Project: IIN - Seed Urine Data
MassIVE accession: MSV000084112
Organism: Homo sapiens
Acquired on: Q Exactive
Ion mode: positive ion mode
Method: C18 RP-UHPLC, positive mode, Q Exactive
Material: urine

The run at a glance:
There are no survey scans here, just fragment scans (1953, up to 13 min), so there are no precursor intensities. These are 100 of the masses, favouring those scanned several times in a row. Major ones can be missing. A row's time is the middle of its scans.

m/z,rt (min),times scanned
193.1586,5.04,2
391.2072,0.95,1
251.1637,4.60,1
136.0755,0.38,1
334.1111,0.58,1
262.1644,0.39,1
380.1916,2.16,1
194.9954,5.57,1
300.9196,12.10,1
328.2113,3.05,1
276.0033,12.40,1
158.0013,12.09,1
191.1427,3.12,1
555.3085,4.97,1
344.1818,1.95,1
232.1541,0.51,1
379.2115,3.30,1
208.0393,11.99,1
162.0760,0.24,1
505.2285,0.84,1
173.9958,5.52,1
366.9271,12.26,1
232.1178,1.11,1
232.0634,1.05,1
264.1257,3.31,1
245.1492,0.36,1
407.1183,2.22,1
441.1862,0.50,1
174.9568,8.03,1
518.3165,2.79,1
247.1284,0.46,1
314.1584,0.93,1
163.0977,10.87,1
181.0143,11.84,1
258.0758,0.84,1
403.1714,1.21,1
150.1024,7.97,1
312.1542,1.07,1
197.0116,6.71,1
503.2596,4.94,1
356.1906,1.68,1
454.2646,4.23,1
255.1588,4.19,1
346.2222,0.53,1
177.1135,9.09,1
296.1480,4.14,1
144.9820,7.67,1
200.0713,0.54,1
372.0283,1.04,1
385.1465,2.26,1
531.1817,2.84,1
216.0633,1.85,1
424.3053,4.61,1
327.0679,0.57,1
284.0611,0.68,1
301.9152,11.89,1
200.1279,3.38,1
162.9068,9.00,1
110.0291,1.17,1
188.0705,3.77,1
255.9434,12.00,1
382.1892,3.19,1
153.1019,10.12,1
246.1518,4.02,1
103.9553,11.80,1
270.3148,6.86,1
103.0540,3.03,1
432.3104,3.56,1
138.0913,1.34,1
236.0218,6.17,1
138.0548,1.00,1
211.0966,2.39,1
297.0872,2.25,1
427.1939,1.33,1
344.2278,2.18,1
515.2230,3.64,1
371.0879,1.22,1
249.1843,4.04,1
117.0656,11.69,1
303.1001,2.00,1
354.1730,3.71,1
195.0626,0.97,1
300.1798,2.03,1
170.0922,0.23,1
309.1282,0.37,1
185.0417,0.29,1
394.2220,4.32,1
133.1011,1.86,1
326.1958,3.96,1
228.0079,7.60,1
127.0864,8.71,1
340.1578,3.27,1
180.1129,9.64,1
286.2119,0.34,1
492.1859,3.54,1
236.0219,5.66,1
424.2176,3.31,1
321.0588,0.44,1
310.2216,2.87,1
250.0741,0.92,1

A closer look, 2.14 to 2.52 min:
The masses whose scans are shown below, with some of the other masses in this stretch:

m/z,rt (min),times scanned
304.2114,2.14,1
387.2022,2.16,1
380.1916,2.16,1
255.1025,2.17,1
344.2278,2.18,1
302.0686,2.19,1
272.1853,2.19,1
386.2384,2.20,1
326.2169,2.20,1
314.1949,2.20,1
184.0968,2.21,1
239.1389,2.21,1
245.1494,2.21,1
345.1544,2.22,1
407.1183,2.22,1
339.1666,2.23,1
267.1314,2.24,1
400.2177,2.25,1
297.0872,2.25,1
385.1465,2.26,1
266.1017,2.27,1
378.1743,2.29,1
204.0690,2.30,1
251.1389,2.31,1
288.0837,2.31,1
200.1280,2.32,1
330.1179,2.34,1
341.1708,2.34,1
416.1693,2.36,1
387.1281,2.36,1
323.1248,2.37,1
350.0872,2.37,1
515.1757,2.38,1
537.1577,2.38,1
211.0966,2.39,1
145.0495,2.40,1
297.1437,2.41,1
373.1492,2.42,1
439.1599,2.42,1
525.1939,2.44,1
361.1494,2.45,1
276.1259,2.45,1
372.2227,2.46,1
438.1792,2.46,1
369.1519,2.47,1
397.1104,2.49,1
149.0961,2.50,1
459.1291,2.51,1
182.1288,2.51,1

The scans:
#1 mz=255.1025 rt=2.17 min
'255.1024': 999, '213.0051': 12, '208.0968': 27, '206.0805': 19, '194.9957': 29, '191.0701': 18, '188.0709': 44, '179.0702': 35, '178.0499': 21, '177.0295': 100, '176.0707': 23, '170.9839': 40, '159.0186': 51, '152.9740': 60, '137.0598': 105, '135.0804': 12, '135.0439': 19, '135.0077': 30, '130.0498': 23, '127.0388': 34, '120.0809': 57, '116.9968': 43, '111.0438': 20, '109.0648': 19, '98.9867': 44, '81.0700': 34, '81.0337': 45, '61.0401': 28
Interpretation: Probably not a sample metabolite as such: calcium adduct ion, CaC7H22N3O2Cl+. Confidence 0.58.

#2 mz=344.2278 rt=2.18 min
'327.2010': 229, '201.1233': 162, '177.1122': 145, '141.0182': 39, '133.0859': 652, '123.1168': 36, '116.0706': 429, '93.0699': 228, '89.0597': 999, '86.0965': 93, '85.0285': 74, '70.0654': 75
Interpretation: Ion formula C14H34NO8+; adduct and structure open. Confidence 1.00.
Fragment ions: 327.2010: C14H31O8+; 177.1122: C8H17O4+; 133.0859: C6H13O3+; 93.0699: C7H9+; 89.0597: C4H9O2+; 85.0285: C4H5O2+

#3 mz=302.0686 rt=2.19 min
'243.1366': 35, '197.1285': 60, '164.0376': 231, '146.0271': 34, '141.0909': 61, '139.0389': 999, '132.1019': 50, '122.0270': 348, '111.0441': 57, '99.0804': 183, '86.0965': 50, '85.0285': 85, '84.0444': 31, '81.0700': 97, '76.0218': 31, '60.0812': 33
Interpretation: Ion C12H16NO6S+, likely [M+H]+ of C12H15NO6S; structure open. Confidence 0.84.
Fragment ions: 164.0376: C5H10NO3S+; 141.0909: C8H13O2+; 139.0389: C7H7O3+; 122.0270: C3H8NO2S+; 111.0441: C6H7O2+; 99.0804: C6H11O+; 86.0965: C5H12N+; 85.0285: C4H5O2+; 81.0700: C6H9+
Ranked candidates for C12H15NO6S [M+H]+: CC(=O)NC(CSCc1cc(O)c(O)cc1O)C(=O)O (in silico) 0.04; CC(=O)NC(CSCc1cc(O)cc(O)c1O)C(=O)O (in silico) 0.04; CC(=O)NC(CSCc1cc(O)c(O)c(O)c1)C(=O)O (in silico) 0.03; other 0.89

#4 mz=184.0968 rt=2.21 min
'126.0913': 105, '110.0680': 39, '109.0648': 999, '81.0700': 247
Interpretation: Ion C9H14NO3+, likely [M+H]+ of C9H13NO3; structure open. Confidence 0.71.
Fragment ions: 126.0913: C7H12NO+; 109.0648: C7H9O+; 81.0700: C6H9+

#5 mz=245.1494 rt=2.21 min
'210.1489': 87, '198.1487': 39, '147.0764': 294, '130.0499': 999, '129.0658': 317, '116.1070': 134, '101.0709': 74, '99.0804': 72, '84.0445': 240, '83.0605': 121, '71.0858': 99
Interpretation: C11H20N2O4, [M+H]+, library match (level 2). SMILES C(CC(NC(=O)CCCCC)C(=O)O)C(N)=O.
Fragment ions: 147.0764: C5H11N2O3+; 130.0499: C5H8NO3+; 129.0658: C5H9N2O2+; 116.1070: C6H14NO+; 101.0709: C4H9N2O+; 99.0804: C6H11O+; 84.0445: C4H6NO+; 83.0605: C4H7N2+; 71.0858: C5H11+

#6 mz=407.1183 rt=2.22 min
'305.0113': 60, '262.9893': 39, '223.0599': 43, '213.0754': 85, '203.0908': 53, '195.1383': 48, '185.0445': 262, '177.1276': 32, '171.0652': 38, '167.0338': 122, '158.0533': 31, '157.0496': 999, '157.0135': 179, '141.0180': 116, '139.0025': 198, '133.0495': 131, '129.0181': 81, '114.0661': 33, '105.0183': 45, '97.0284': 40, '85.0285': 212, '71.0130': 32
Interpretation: Best ion formula, uncertain: C16H23O12+. Confidence 0.59.
Fragment ions: 223.0599: C11H11O5+; 213.0754: C10H13O5+; 203.0908: C9H15O5+; 195.1383: C12H19O2+; 185.0445: C8H9O5+; 167.0338: C8H7O4+; 157.0496: C7H9O4+; 157.0135: C6H5O5+; 141.0180: C6H5O4+; 133.0495: C5H9O4+; 129.0181: C5H5O4+; 105.0183: C3H5O4+; 85.0285: C4H5O2+

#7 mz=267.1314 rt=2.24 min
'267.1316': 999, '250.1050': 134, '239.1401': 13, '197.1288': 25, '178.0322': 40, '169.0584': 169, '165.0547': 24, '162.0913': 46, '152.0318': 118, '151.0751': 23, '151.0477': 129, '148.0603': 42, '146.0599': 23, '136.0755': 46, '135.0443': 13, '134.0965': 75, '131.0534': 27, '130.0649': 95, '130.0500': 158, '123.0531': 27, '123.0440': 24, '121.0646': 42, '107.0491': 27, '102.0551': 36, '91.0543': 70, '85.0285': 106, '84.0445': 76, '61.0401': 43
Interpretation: Elutes with scan 5, and the two masses fit one molecule, C11H20N2O4, as [M+H]+ there and [M+Na]+ here. That would make the ion C11H20N2NaO4+.
Fragment ions: 267.1316: C11H20N2NaO4+ (precursor); 250.1050: C11H17NNaO4+; 197.1288: C10H17N2O2+; 169.0584: C5H10N2NaO3+; 165.0547: C9H9O3+; 162.0913: C10H12NO+; 152.0318: C5H7NNaO3+; 151.0751: C9H11O2+; 151.0477: C5H8N2NaO2+; 148.0603: C5H10NO4+; 146.0599: C9H8NO+; 136.0755: C8H10NO+; 135.0443: C8H7O2+; 134.0965: C9H12N+; 130.0649: C9H8N+; 130.0500: C5H8NO3+; 123.0531: C4H8N2NaO+; 123.0440: C7H7O2+; 121.0646: C8H9O+; 107.0491: C7H7O+; 102.0551: C4H8NO2+; 91.0543: C7H7+; 85.0285: C4H5O2+; 84.0445: C4H6NO+
Ranked candidates for C11H20N2O4 [M+Na]+: hexanoylglutamine, CCCCCC(=O)NC(CCC(N)=O)C(=O)O 0.11; isocaproylglutamine, CC(C)CCC(=O)NC(CCC(N)=O)C(=O)O 0.05; other 0.84

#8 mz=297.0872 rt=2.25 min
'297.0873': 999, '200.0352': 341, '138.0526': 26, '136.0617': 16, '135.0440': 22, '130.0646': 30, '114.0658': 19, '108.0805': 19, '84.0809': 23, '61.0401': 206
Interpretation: Ion C11H18N2NaO4S+, likely [M+Na]+ of C11H18N2O4S; structure open. Confidence 0.91. Likely class: Carboxylic acids and derivatives. This ion alone may not settle the call.
Fragment ions: 297.0873: C11H18N2NaO4S+ (precursor); 200.0352: C6H11NNaO3S+; 138.0526: C5H9NNaO2+; 135.0440: C8H7O2+; 130.0646: C9H8N+; 108.0805: C7H10N+; 84.0809: C5H10N+

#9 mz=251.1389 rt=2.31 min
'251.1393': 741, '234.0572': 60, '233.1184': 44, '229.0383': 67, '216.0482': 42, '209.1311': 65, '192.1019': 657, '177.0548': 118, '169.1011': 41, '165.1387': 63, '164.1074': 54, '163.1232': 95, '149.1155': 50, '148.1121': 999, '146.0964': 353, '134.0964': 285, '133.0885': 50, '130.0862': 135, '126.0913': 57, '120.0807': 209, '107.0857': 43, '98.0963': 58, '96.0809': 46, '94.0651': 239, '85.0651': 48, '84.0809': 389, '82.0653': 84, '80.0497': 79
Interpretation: Ion formula C13H19N2O3+; adduct and structure open. Confidence 0.96.
Fragment ions: 251.1393: C13H19N2O3+ (precursor); 192.1019: C11H14NO2+; 177.0548: C10H9O3+; 165.1387: C10H17N2+; 164.1074: C10H14NO+; 163.1232: C10H15N2+; 148.1121: C10H14N+; 146.0964: C10H12N+; 134.0964: C9H12N+; 130.0862: C6H12NO2+; 126.0913: C7H12NO+; 120.0807: C8H10N+; 107.0857: C8H11+; 98.0963: C6H12N+; 96.0809: C6H10N+; 94.0651: C6H8N+; 85.0651: C5H9O+; 84.0809: C5H10N+; 82.0653: C5H8N+; 80.0497: C5H6N+

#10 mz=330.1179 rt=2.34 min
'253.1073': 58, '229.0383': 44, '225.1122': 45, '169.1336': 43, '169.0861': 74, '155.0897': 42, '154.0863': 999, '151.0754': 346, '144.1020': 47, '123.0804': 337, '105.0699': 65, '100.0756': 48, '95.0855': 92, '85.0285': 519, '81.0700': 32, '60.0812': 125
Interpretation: Best ion formula, uncertain: C14H20NO8+. Confidence 0.75.
Fragment ions: 253.1073: C13H17O5+; 225.1122: C12H17O4+; 169.0861: C9H13O3+; 154.0863: C8H12NO2+; 151.0754: C9H11O2+; 144.1020: C7H14NO2+; 123.0804: C8H11O+; 105.0699: C8H9+; 100.0756: C5H10NO+; 95.0855: C7H11+; 85.0285: C4H5O2+; 60.0812: C3H10N+

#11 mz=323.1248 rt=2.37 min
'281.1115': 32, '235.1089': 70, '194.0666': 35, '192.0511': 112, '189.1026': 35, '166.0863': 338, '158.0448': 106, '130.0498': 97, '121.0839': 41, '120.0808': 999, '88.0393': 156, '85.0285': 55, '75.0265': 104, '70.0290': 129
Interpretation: Ion C15H19N2O6+, likely [M+H]+ of C15H18N2O6; structure open. Confidence 0.97. Likely class: Carboxylic acids and derivatives.
Fragment ions: 192.0511: C6H10NO6+; 166.0863: C9H12NO2+; 158.0448: C6H8NO4+; 130.0498: C5H8NO3+; 120.0808: C8H10N+; 88.0393: C3H6NO2+; 85.0285: C4H5O2+; 70.0290: C3H4NO+
Ranked candidates for C15H18N2O6 [M+H]+: CC(=O)NC(CC(=O)O)C(=O)NC(Cc1ccccc1)C(=O)O (in silico) 0.21; other 0.79

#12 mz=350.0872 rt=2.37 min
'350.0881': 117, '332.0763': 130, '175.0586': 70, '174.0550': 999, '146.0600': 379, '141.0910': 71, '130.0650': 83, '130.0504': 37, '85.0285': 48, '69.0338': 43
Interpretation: Ion C16H16NO8+, likely [M+H]+ of C16H15NO8; structure open. Confidence 0.98.
Fragment ions: 350.0881: C16H16NO8+ (precursor); 332.0763: C16H14NO7+; 174.0550: C10H8NO2+; 146.0600: C9H8NO+; 130.0650: C9H8N+; 85.0285: C4H5O2+; 69.0338: C4H5O+

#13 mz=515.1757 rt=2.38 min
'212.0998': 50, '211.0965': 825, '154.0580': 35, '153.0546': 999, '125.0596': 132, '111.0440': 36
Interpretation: Ion formula C23H31O13+; adduct and structure open. This ion alone may not settle the call. Confidence 0.94.
Fragment ions: 211.0965: C11H15O4+; 153.0546: C8H9O3+; 125.0596: C7H9O2+

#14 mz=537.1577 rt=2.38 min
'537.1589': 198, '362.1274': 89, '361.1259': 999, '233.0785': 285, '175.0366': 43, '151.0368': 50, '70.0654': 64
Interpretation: Ion C23H30NaO13+, likely [M+Na]+ of C23H30O13; structure open. Confidence 0.79.
Fragment ions: 537.1589: C23H30NaO13+ (precursor); 361.1259: C17H22NaO7+; 233.0785: C11H14NaO4+; 175.0366: C8H8NaO3+; 151.0368: C6H8NaO3+

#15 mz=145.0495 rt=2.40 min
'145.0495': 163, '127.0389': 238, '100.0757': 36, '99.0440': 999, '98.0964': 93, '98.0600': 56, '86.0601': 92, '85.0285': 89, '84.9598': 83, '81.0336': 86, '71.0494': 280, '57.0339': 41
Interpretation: Ion formula C6H9O4+; adduct and structure open. Confidence 1.00.
Fragment ions: 145.0495: C6H9O4+ (precursor); 127.0389: C6H7O3+; 99.0440: C5H7O2+; 85.0285: C4H5O2+; 81.0336: C5H5O+; 71.0494: C4H7O+; 57.0339: C3H5O+

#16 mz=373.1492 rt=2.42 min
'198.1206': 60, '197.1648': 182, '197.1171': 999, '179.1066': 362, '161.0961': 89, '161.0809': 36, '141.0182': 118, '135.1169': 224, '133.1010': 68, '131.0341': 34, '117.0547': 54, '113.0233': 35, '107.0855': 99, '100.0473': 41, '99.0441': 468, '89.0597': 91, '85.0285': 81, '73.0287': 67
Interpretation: Ion C17H25O9+, likely [M+H]+ of C17H24O9; structure open. Confidence 0.97.
Fragment ions: 197.1171: C11H17O3+; 179.1066: C11H15O2+; 161.0961: C11H13O+; 141.0182: C6H5O4+; 135.1169: C10H15+; 133.1010: C10H13+; 117.0547: C5H9O3+; 107.0855: C8H11+; 99.0441: C5H7O2+; 89.0597: C4H9O2+; 85.0285: C4H5O2+; 73.0287: C3H5O2+
Ranked candidates for C17H24O9 [M+H]+: CC1(C)CC(OC2OC(C(=O)O)C(O)C(O)C2O)CC2(C)OC(=O)C=C12 (in silico) 0.18; other 0.82

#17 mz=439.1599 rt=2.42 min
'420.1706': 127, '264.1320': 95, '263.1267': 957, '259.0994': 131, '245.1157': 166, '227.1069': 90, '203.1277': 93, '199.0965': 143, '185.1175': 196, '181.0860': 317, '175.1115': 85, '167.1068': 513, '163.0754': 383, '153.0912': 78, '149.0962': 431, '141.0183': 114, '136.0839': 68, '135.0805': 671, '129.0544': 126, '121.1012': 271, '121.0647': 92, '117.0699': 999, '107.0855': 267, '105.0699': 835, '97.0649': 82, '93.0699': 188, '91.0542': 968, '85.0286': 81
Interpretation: Ion C21H27O10+, likely [M+H]+ of C21H26O10; structure open. Confidence 0.71.
Fragment ions: 263.1267: C15H19O4+; 227.1069: C15H15O2+; 203.1277: C10H19O4+; 199.0965: C10H15O4+; 185.1175: C10H17O3+; 181.0860: C10H13O3+; 175.1115: C12H15O+; 167.1068: C10H15O2+; 163.0754: C10H11O2+; 153.0912: C9H13O2+; 149.0962: C10H13O+; 141.0183: C6H5O4+; 135.0805: C9H11O+; 129.0544: C6H9O3+; 121.1012: C9H13+; 121.0647: C8H9O+; 117.0699: C9H9+; 107.0855: C8H11+; 105.0699: C8H9+; 97.0649: C6H9O+; 93.0699: C7H9+; 91.0542: C7H7+; 85.0286: C4H5O2+

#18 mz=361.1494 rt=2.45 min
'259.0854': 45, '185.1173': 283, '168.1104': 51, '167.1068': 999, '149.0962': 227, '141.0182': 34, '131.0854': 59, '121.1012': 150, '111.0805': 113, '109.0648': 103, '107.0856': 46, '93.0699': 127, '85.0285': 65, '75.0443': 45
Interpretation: Ion formula C16H25O9+; adduct and structure open. Confidence 0.94.
Fragment ions: 185.1173: C10H17O3+; 167.1068: C10H15O2+; 149.0962: C10H13O+; 131.0854: C10H11+; 121.1012: C9H13+; 111.0805: C7H11O+; 109.0648: C7H9O+; 107.0856: C8H11+; 93.0699: C7H9+; 85.0285: C4H5O2+; 75.0443: C3H7O2+

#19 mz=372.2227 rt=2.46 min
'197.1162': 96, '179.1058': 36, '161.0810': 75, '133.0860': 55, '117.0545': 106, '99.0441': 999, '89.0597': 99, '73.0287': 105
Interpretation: Ion C15H34NO9+, likely [M+NH4]+ of C15H30O9; structure open. Confidence 0.97. Likely class: Carboxylic acids and derivatives.
Fragment ions: 197.1162: C11H17O3+; 161.0810: C7H13O4+; 133.0860: C6H13O3+; 117.0545: C5H9O3+; 99.0441: C5H7O2+; 89.0597: C4H9O2+; 73.0287: C3H5O2+

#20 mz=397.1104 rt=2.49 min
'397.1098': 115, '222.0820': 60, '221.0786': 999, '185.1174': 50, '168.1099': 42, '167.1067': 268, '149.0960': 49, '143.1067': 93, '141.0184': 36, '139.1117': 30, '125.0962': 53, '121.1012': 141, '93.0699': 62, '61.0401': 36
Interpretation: Ion C16H22NaO10+, likely [M+Na]+ of C16H22O10; structure open. Confidence 0.92.
Fragment ions: 397.1098: C16H22NaO10+ (precursor); 221.0786: C10H14NaO4+; 185.1174: C10H17O3+; 167.1067: C10H15O2+; 149.0960: C10H13O+; 143.1067: C8H15O2+; 125.0962: C8H13O+; 121.1012: C9H13+; 93.0699: C7H9+

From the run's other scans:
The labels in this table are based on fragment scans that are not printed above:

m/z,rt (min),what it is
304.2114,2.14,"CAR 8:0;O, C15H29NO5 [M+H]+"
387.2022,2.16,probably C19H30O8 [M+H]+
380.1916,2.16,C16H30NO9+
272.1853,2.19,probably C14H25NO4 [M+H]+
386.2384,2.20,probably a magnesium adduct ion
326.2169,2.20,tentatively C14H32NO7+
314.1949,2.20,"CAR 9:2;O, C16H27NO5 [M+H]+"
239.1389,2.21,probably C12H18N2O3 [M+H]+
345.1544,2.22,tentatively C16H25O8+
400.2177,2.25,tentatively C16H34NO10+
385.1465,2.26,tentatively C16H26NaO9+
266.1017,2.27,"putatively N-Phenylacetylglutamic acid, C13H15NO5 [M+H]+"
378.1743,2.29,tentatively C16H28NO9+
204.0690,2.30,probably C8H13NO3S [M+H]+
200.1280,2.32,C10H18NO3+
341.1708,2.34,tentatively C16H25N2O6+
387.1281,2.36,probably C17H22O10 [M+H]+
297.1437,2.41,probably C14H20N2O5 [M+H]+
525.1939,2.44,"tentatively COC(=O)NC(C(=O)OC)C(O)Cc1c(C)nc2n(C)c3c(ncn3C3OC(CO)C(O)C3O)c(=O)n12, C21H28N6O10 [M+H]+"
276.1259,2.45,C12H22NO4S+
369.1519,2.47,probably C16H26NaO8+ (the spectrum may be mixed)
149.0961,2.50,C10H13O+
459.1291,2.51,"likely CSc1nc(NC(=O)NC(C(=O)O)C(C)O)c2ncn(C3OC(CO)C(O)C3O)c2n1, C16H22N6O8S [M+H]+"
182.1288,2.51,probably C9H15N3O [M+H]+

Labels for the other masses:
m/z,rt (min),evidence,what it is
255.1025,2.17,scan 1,probably a calcium adduct ion
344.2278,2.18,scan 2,C14H34NO8+
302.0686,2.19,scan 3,probably C12H15NO6S [M+H]+
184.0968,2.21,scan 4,probably C9H13NO3 [M+H]+
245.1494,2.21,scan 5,"putatively CCCCCC(=O)NC(CCC(N)=O)C(=O)O, C11H20N2O4 [M+H]+"
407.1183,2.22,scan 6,tentatively C16H23O12+
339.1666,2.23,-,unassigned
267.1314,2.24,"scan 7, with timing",probably [M+Na]+ of the molecule that gives 245.1494 (putatively CCCCCC(=O)NC(CCC(N)=O)C(=O)O)
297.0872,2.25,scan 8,probably C11H18N2O4S [M+Na]+
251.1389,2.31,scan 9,C13H19N2O3+
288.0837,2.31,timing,probably [M+Na]+ of the molecule that gives 266.1017 (putatively N-Phenylacetylglutamic acid)
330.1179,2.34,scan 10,tentatively C14H20NO8+
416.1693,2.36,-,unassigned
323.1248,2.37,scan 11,probably C15H18N2O6 [M+H]+
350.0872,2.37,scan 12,probably C16H15NO8 [M+H]+
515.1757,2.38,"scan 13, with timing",probably [M+H]+ of the molecule that gives 537.1577 (C23H30O13)
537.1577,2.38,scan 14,probably C23H30O13 [M+Na]+
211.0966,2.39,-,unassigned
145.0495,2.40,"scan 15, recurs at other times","C6H9O4+ (perhaps background, or a peak's tail)"
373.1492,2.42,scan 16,probably C17H24O9 [M+H]+
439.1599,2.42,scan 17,probably C21H26O10 [M+H]+
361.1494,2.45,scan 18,C16H25O9+
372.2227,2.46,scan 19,probably C15H30O9 [M+NH4]+
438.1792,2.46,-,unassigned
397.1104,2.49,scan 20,probably C16H22O10 [M+Na]+

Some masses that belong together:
- At 2.21 min, 2 masses probably come from one molecule, putatively CCCCCC(=O)NC(CCC(N)=O)C(=O)O (C11H20N2O4): 245.1494 [M+H]+ and 267.1314 [M+Na]+.
- At 2.27 min, 2 masses probably come from one molecule, putatively N-Phenylacetylglutamic acid (C13H15NO5): 266.1017 [M+H]+ and 288.0837 [M+Na]+.
- At 2.38 min, 2 masses probably come from one molecule, C23H30O13: 537.1577 [M+Na]+ and 515.1757 [M+H]+.